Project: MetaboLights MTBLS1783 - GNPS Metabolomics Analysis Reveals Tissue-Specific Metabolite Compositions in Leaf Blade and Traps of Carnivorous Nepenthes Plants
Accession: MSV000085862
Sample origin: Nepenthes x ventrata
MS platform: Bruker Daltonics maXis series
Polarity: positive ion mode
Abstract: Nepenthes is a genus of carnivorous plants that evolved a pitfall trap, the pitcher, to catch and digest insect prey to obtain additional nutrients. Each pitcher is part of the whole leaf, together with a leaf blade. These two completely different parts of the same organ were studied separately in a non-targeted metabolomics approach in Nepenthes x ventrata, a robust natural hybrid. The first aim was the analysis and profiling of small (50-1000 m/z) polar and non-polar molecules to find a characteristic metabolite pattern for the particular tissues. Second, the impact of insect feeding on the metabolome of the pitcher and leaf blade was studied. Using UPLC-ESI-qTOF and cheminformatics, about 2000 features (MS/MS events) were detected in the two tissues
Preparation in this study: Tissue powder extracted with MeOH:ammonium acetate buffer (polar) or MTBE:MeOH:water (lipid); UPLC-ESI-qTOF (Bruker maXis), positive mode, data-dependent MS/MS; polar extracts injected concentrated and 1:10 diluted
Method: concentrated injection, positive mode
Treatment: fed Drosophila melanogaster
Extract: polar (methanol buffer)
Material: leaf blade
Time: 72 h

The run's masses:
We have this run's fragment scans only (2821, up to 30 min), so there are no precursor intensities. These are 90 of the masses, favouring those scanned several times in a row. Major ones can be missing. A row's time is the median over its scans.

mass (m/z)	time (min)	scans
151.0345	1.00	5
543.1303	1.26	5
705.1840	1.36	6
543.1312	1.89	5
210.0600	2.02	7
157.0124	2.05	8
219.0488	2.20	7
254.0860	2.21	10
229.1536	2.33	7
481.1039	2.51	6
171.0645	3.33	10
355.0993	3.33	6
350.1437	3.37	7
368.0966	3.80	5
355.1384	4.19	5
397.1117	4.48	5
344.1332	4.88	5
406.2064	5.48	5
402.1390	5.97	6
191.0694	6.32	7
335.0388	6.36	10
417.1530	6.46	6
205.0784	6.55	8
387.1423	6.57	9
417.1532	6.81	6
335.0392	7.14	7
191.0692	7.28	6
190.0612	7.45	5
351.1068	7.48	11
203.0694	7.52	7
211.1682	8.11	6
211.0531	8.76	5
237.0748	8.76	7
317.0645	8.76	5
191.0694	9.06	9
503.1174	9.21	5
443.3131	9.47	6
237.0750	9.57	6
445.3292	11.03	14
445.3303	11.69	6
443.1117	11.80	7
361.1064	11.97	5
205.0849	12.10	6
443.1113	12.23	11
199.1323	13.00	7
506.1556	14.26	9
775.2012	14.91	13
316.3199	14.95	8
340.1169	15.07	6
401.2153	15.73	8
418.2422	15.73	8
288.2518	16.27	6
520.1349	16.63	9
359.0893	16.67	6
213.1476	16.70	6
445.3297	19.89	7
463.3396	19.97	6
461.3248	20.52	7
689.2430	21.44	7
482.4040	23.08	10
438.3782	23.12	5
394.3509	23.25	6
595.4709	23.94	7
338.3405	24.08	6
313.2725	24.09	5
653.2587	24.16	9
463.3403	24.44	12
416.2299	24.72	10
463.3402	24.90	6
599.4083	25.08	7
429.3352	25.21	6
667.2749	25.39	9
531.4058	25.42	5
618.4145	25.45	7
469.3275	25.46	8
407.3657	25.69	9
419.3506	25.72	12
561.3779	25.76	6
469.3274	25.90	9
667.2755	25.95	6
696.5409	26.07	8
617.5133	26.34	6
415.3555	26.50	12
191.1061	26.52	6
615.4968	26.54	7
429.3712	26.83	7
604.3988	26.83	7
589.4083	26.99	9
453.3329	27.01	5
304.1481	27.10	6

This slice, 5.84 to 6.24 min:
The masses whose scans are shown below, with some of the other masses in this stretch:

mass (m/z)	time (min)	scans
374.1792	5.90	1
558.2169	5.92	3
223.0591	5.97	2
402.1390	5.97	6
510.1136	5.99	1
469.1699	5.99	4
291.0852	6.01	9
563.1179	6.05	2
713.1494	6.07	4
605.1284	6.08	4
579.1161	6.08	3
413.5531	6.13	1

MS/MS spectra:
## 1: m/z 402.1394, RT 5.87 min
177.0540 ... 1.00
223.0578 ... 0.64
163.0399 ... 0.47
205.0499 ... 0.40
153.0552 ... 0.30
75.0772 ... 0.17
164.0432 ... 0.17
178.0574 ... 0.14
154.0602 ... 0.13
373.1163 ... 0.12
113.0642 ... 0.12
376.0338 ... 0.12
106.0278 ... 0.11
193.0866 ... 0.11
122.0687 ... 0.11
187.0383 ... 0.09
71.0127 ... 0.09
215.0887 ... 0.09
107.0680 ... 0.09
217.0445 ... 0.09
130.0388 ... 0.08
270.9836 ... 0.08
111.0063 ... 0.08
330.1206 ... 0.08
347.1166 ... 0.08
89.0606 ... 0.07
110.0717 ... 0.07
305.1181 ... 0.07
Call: Ion formula C17H24NO10+; adduct and structure open. This scan alone may not settle the call.

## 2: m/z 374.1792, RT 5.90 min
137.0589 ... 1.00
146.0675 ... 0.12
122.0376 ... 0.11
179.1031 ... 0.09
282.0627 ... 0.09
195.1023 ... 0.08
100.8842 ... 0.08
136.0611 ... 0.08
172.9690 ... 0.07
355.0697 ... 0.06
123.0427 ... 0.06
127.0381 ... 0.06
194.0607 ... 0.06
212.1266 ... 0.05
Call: Tentative composition C17H28NO8+. Estimated probability 0.81.
Ranked candidates for C17H24O8 [M+NH4]+: Zingerone I(2)-glucopyranoside, COc1cc(CCC(C)=O)ccc1OC1OC(CO)C(O)C(O)C1O, p=0.14 | COc1cc(CCC(=O)CC2OC(CO)C(O)C(O)C2O)ccc1O, p=0.04 | other, p=0.82
Fragment ions: 123.0427 C7H7O2+ | 127.0381 C6H7O3+ | 137.0589 C8H9O2+ | 212.1266 C11H18NO3+

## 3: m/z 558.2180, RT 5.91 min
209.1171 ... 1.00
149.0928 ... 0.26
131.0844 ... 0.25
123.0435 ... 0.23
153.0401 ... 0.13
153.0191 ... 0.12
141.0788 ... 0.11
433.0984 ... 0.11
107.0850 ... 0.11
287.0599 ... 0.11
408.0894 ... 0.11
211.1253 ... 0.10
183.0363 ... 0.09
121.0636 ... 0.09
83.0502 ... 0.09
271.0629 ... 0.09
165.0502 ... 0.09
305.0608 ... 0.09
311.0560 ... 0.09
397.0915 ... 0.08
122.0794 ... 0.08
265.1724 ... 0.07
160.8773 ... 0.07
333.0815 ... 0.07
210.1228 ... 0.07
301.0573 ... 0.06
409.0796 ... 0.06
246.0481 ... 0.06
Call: Ion C25H36NO13+, likely [M+NH4]+ of C25H32O13; structure open. This scan alone may not settle the call. Estimated probability 0.74.
Ranked candidates for C25H32O13 [M+NH4]+: O=C(O)CC1CCC(=O)C1CC=CCCOC1OC(COC(=O)c2cc(O)c(O)c(O)c2)C(O)C(O)C1O, p=0.09 | CC(C=CCC1C(=O)CCC1CC(=O)O)OC1OC(COC(=O)c2cc(O)c(O)c(O)c2)C(O)C(O)C1O, p=0.05 | other, p=0.86
Fragment ions: 107.0850 C8H11+ | 121.0636 C8H9O+ | 123.0435 C7H7O2+ | 131.0844 C10H11+ | 209.1171 C12H17O3+ | 287.0599 C8H15O11+ | 333.0815 C13H17O10+ | 408.0894 C15H20O13+• | 433.0984 C17H21O13+

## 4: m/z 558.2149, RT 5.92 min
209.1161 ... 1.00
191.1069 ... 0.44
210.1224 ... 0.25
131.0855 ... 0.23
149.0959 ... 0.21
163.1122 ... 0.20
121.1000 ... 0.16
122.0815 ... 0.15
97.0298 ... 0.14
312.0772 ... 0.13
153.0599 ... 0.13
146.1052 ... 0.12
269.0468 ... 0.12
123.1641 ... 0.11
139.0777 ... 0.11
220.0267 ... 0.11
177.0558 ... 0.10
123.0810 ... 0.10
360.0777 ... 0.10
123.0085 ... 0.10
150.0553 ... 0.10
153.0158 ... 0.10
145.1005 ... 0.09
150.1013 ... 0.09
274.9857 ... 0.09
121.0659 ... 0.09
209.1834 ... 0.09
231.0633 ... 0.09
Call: Ion C25H36NO13+, likely [M+NH4]+ of C25H32O13; structure open. This scan alone may not settle the call. Estimated probability 0.74.
Ranked candidates for C25H32O13 [M+NH4]+: O=C(O)CC1CCC(=O)C1CC=CCCOC1OC(COC(=O)c2cc(O)c(O)c(O)c2)C(O)C(O)C1O, p=0.09 | CC(C=CCC1C(=O)CCC1CC(=O)O)OC1OC(COC(=O)c2cc(O)c(O)c(O)c2)C(O)C(O)C1O, p=0.05 | other, p=0.86
Fragment ions: 121.1000 C9H13+ | 123.0810 C8H11O+ | 131.0855 C10H11+ | 145.1005 C11H13+ | 149.0959 C10H13O+ | 150.0553 C8H8NO2+ | 163.1122 C11H15O+ | 177.0558 C13H7N+• | 191.1069 C12H15O2+ | 209.1161 C12H17O3+ | 231.0633 C13H11O4+ | 360.0777 C10H18NO13+

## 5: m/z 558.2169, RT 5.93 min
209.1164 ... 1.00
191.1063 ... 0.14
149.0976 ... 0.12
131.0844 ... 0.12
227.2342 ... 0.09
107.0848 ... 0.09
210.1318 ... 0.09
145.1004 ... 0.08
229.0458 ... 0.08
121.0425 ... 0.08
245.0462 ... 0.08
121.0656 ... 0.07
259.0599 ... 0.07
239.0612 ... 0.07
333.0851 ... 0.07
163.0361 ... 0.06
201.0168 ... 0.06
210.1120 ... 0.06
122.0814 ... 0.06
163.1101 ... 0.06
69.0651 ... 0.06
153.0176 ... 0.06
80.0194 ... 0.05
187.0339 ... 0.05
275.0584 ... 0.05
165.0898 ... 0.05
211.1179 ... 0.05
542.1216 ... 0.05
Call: Ion C25H36NO13+, likely [M+NH4]+ of C25H32O13; structure open. Estimated probability 0.79.
Ranked candidates for C25H32O13 [M+NH4]+: O=C(O)CC1CCC(=O)C1CC=CCCOC1OC(COC(=O)c2cc(O)c(O)c(O)c2)C(O)C(O)C1O, p=0.12 | CC(C=CCC1C(=O)CCC1CC(=O)O)OC1OC(COC(=O)c2cc(O)c(O)c(O)c2)C(O)C(O)C1O, p=0.07 | other, p=0.81
Fragment ions: 107.0848 C8H11+ | 131.0844 C10H11+ | 145.1004 C11H13+ | 153.0176 C7H5O4+ | 165.0898 C10H13O2+ | 191.1063 C12H15O2+ | 209.1164 C12H17O3+ | 210.1120 C11H16NO3+ | 259.0599 C14H11O5+

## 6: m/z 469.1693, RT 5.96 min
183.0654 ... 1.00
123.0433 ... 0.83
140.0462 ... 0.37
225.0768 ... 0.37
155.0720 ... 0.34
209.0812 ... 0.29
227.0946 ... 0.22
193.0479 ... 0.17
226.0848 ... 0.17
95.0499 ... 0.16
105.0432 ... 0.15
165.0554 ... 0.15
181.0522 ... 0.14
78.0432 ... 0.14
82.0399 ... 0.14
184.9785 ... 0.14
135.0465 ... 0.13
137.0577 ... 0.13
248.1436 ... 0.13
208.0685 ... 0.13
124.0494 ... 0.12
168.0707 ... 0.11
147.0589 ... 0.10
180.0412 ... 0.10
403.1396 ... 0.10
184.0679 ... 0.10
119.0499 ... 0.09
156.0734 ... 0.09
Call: Ion formula C22H29O11+; adduct and structure open. This scan alone may not settle the call.

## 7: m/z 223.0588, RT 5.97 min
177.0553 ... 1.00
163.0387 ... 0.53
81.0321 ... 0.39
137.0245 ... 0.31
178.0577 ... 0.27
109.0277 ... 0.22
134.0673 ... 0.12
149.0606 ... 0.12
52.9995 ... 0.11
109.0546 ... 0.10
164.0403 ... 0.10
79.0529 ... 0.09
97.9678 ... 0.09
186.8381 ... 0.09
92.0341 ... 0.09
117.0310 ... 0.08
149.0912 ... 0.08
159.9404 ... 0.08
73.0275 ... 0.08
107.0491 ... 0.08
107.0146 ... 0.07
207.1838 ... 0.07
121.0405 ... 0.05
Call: Ion formula C11H11O5+; adduct and structure open. This scan alone may not settle the call.

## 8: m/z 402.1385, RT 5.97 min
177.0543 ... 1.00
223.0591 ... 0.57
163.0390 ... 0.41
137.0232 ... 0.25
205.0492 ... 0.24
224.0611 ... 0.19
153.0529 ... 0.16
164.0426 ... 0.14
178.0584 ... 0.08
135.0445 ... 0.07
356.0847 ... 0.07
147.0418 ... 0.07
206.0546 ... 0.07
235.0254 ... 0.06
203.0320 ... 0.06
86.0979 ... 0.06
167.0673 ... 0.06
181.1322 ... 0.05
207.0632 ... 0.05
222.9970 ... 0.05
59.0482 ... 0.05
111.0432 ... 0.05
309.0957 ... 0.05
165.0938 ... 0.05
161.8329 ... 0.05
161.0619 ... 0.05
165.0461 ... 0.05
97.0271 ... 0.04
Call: Ion C17H24NO10+, likely [M+NH4]+ of C17H20O10; structure open. This scan alone may not settle the call. Estimated probability 0.76.
Fragment ions: 59.0482 C3H7O+ | 111.0432 C6H7O2+ | 135.0445 C8H7O2+ | 137.0232 C7H5O3+ | 163.0390 C9H7O3+ | 177.0543 C10H9O3+ | 205.0492 C11H9O4+ | 223.0591 C11H11O5+ | 309.0957 C15H17O7+

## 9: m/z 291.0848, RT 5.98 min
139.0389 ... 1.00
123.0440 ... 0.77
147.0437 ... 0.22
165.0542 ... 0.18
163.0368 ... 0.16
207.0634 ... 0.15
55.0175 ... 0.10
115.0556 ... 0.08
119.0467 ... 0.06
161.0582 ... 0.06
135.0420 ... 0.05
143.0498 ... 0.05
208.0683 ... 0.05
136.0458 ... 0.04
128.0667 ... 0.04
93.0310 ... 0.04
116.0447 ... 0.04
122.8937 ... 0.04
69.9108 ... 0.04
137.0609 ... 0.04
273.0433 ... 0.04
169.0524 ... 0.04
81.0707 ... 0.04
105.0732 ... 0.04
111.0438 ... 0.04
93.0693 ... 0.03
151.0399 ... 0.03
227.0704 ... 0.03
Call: Ion formula C15H15O6+; adduct and structure open. This scan alone may not settle the call. Estimated probability 0.98.
Ranked candidates for C15H14O6 [M+H]+: epicatechin, Oc1cc(O)c2c(c1)OC(c1ccc(O)c(O)c1)C(O)C2, p=0.32 | Robinetinidol, Oc1ccc2c(c1)OC(c1cc(O)c(O)c(O)c1)C(O)C2, p=0.03 | other, p=0.65
Fragment ions: 55.0175 C3H3O+ | 123.0440 C7H7O2+ | 139.0389 C7H7O3+ | 147.0437 C9H7O2+ | 161.0582 C10H9O2+ | 165.0542 C9H9O3+

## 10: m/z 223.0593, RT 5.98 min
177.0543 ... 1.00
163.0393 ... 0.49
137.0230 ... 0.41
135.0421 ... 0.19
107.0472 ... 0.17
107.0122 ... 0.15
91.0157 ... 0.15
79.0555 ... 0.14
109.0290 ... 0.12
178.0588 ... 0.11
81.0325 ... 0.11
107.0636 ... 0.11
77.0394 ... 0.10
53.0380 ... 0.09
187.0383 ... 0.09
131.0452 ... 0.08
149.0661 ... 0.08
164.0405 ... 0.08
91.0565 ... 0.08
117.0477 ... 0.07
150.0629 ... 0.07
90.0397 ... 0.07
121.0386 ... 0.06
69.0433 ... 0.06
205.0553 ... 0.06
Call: Ion C11H11O5+, likely [M+H]+ of C11H10O5; structure open. This scan alone may not settle the call. Estimated probability 0.78.
Fragment ions: 53.0380 C4H5+ | 81.0325 C5H5O+ | 109.0290 C6H5O2+ | 137.0230 C7H5O3+ | 163.0393 C9H7O3+ | 177.0543 C10H9O3+ | 187.0383 C11H7O3+

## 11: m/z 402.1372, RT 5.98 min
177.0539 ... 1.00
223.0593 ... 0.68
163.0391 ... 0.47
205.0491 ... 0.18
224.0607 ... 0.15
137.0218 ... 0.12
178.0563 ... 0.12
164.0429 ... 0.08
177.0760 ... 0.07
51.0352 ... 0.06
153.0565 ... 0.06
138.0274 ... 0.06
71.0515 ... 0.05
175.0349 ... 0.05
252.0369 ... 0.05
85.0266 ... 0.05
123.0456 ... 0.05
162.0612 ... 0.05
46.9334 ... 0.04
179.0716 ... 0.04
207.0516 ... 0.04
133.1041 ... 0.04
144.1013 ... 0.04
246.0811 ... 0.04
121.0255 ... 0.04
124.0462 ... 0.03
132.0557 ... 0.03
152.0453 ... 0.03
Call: Ion C17H24NO10+, likely [M+NH4]+ of C17H20O10; structure open. Estimated probability 0.80.
Fragment ions: 163.0391 C9H7O3+ | 177.0539 C10H9O3+ | 177.0760 C7H13O5+ | 205.0491 C11H9O4+ | 223.0593 C11H11O5+ | 246.0811 C6H16NO9+

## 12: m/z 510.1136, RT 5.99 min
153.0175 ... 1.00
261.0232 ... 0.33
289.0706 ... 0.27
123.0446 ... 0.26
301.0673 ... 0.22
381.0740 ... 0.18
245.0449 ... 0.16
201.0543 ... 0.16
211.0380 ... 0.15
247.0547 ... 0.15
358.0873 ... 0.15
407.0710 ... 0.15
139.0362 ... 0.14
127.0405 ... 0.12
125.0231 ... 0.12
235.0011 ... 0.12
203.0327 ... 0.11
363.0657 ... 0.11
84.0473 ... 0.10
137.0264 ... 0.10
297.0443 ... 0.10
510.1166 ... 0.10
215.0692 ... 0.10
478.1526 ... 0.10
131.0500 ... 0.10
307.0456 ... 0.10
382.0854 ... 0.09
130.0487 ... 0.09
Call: Small ions: 130.0487 C5H8NO3+, 125.0231 C6H5O3+.

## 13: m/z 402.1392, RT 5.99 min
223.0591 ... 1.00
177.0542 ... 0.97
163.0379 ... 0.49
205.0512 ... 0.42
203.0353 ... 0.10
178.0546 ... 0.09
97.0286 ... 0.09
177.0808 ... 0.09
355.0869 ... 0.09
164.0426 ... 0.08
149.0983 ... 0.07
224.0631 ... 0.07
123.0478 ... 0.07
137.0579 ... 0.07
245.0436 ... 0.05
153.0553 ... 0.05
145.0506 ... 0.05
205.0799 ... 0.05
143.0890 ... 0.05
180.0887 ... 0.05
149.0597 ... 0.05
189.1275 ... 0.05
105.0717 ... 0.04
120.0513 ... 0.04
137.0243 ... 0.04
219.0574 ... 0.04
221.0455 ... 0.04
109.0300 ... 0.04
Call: Tentative composition C17H24NO10+. Estimated probability 0.83.
Fragment ions: 97.0286 C5H5O2+ | 149.0597 C9H9O2+ | 163.0379 C9H7O3+ | 177.0542 C10H9O3+ | 189.1275 C13H17O+ | 223.0591 C11H11O5+

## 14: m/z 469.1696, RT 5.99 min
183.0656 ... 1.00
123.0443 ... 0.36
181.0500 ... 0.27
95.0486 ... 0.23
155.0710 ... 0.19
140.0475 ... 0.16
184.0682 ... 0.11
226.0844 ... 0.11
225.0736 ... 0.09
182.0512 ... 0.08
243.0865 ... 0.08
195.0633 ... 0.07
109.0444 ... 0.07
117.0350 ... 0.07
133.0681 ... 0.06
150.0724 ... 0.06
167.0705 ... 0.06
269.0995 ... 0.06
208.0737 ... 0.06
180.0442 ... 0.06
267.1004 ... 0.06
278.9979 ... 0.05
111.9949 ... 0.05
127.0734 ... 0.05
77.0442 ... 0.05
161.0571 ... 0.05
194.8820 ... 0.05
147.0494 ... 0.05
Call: Ion formula C22H29O11+; adduct and structure open. This scan alone may not settle the call.

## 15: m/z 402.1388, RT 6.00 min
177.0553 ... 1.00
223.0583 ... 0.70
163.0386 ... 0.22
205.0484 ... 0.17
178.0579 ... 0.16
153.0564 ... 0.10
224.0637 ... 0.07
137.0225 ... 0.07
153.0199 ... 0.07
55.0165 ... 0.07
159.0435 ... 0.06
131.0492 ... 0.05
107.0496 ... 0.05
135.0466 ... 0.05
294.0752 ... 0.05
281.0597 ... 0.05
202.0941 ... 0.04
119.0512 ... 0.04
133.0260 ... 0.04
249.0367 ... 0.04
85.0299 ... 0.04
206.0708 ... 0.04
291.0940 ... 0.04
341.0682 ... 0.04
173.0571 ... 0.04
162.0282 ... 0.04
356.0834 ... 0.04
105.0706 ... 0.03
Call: Ion C17H24NO10+, likely [M+NH4]+ of C17H20O10; structure open. This scan alone may not settle the call. Estimated probability 0.76.
Fragment ions: 107.0496 C7H7O+ | 131.0492 C9H7O+ | 137.0225 C7H5O3+ | 153.0564 C11H7N+• | 159.0435 C10H7O2+ | 163.0386 C9H7O3+ | 205.0484 C11H9O4+ | 223.0583 C11H11O5+

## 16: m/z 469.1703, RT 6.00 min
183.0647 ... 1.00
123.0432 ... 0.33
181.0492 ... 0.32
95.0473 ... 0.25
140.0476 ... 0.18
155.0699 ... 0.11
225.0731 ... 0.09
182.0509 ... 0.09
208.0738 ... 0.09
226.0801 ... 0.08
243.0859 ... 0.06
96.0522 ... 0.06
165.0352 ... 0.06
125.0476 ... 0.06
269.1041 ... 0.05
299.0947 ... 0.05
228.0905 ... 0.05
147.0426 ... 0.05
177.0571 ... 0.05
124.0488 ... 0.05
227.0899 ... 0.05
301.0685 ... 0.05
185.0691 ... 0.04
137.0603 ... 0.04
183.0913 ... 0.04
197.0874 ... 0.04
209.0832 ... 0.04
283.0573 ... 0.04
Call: Ion C22H29O11+, likely [M+H]+ of C22H28O11; structure open. This scan alone may not settle the call. Estimated probability 0.74.
Ranked candidates for C22H28O11 [M+H]+: COc1cc(C(=O)C(CO)Oc2c(OC)cc(C(O)C(O)CO)cc2OC)cc(OC)c1O (in silico), p=0.10 | other, p=0.90
Fragment ions: 123.0432 C7H7O2+ | 155.0699 C8H11O3+ | 181.0492 C9H9O4+ | 183.0647 C9H11O4+ | 227.0899 C11H15O5+ | 243.0859 C11H15O6+

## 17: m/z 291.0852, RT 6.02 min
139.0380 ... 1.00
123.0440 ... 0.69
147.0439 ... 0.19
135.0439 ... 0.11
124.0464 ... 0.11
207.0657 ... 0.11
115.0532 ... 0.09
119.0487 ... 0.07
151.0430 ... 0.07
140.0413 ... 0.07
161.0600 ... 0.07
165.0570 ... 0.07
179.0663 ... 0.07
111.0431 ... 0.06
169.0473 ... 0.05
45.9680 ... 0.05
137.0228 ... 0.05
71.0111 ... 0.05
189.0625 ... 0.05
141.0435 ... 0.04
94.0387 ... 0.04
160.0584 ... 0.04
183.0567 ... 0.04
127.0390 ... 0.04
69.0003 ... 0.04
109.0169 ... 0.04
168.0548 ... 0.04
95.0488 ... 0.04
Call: [M+H]+ of C15H14O6, probably epicatechin, Oc1cc(O)c2c(c1)OC(c1ccc(O)c(O)c1)C(O)C2. Estimated probability 0.80.
Ranked candidates for C15H14O6 [M+H]+: epicatechin, Oc1cc(O)c2c(c1)OC(c1ccc(O)c(O)c1)C(O)C2, p=0.80 | other, p=0.20
Fragment ions: 111.0431 C6H7O2+ from *c1ccc(O)c(O)c1 | 115.0532 C9H7+ | 119.0487 C8H7O+ | 123.0440 C7H7O2+ | 127.0390 C6H7O3+ | 135.0439 C8H7O2+ | 137.0228 C7H5O3+ | 139.0380 C7H7O3+ | 147.0439 C9H7O2+ | 161.0600 C10H9O2+

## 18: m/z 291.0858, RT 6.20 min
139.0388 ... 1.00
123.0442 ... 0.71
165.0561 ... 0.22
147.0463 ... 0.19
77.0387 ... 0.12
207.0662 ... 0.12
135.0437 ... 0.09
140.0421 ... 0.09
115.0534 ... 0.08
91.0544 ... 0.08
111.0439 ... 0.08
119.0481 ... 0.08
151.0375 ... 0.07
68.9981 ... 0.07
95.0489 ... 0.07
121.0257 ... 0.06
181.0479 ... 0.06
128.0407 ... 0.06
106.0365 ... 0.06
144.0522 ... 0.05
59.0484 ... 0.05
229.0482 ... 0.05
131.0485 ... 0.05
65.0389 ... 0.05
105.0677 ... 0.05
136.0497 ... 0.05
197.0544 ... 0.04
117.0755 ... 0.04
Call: [M+H]+ of C15H14O6, probably epicatechin, Oc1cc(O)c2c(c1)OC(c1ccc(O)c(O)c1)C(O)C2. Estimated probability 0.79.
Ranked candidates for C15H14O6 [M+H]+: epicatechin, Oc1cc(O)c2c(c1)OC(c1ccc(O)c(O)c1)C(O)C2, p=0.79 | other, p=0.21
Fragment ions: 59.0484 C3H7O+ | 65.0389 C5H5+ | 77.0387 C6H5+ phenyl | 91.0544 C7H7+ benzyl/tropylium | 95.0489 C6H7O+ | 111.0439 C6H7O2+ from *c1ccc(O)c(O)c1 | 115.0534 C9H7+ | 119.0481 C8H7O+ | 123.0442 C7H7O2+ | 131.0485 C9H7O+ | 135.0437 C8H7O2+ | 139.0388 C7H7O3+ | 151.0375 C8H7O3+ | 229.0482 C13H9O4+

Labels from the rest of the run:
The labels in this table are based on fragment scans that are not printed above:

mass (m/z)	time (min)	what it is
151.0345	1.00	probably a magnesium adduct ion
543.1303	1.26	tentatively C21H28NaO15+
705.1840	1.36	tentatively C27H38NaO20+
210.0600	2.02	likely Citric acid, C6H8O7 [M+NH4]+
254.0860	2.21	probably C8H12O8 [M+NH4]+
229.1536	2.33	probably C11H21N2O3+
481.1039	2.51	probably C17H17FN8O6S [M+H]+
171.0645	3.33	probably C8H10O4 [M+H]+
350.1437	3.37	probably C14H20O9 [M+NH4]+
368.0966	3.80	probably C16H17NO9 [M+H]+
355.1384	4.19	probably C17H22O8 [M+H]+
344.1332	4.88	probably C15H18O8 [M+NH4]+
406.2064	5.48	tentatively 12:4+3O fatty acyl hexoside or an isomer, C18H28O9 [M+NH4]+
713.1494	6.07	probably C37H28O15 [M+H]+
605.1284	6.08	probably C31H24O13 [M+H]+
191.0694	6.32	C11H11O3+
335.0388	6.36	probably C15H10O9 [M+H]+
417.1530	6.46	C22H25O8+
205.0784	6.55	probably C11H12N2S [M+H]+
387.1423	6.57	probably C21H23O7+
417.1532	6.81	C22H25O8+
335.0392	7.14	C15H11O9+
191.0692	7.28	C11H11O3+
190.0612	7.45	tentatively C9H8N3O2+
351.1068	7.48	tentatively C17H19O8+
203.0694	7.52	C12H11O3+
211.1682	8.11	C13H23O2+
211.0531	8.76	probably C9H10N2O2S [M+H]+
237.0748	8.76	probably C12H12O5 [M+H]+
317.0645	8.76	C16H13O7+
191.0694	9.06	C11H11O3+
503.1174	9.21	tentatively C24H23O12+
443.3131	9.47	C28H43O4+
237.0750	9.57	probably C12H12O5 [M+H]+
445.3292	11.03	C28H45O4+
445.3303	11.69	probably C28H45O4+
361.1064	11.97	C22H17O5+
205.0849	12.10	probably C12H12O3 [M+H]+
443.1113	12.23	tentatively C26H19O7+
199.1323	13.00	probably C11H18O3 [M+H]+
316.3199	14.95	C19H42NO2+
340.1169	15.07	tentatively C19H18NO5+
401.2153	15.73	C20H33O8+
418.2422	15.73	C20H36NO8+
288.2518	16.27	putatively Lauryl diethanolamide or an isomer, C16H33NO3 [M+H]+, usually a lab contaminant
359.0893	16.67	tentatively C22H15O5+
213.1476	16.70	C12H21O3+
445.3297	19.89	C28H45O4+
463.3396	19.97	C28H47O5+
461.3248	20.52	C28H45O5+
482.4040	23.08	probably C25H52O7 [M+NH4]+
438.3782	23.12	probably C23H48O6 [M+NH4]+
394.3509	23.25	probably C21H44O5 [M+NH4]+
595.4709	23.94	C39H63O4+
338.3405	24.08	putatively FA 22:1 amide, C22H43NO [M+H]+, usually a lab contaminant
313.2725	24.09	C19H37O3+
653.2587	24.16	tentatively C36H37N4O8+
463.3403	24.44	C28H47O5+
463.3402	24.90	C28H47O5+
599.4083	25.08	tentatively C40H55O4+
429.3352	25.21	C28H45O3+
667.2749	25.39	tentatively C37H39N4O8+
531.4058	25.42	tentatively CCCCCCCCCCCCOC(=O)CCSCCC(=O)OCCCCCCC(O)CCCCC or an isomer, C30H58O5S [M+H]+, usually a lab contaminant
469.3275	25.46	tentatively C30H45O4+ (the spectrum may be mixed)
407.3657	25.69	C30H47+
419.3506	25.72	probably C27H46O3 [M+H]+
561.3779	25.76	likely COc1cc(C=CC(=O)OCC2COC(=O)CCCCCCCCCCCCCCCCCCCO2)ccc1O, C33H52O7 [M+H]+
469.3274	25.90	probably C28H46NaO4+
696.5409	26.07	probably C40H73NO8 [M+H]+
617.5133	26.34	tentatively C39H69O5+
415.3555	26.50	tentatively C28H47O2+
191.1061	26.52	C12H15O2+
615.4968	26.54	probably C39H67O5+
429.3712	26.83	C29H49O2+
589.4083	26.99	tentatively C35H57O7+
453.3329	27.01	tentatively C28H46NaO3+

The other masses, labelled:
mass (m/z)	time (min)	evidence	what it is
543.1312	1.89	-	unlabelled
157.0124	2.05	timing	probably [M+H-2H2O]+ of the molecule that gives 210.0600 (likely Citric acid)
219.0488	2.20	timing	probably [M+H-H2O]+ of the molecule that gives 254.0860 (C8H12O8)
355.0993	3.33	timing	probably [M+Na]+ of the molecule that gives 350.1437 (C14H20O9)
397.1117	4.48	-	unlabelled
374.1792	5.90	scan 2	tentatively C17H28NO8+
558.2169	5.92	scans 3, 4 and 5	probably C25H32O13 [M+NH4]+
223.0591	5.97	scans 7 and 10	probably C11H10O5 [M+H]+
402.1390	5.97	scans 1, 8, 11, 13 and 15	probably C17H20O10 [M+NH4]+
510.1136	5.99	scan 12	unlabelled
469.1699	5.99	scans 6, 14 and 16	probably C22H28O11 [M+H]+
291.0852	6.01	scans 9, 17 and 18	likely epicatechin, C15H14O6 [M+H]+
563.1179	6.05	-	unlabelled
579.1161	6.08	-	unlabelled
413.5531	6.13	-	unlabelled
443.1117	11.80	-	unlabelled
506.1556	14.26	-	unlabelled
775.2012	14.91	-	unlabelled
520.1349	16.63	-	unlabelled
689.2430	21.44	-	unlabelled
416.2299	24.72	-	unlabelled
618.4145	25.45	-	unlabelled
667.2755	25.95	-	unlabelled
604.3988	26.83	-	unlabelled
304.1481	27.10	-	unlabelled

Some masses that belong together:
- At 2.02 min, 2 masses probably come from one molecule, likely Citric acid (C6H8O7): 210.0600 [M+NH4]+ and 157.0124 [M+H-2H2O]+.
- At 2.21 min, 2 masses probably come from one molecule, C8H12O8: 254.0860 [M+NH4]+ and 219.0488 [M+H-H2O]+.
- At 3.37 min, 2 masses probably come from one molecule, C14H20O9: 350.1437 [M+NH4]+ and 355.0993 [M+Na]+.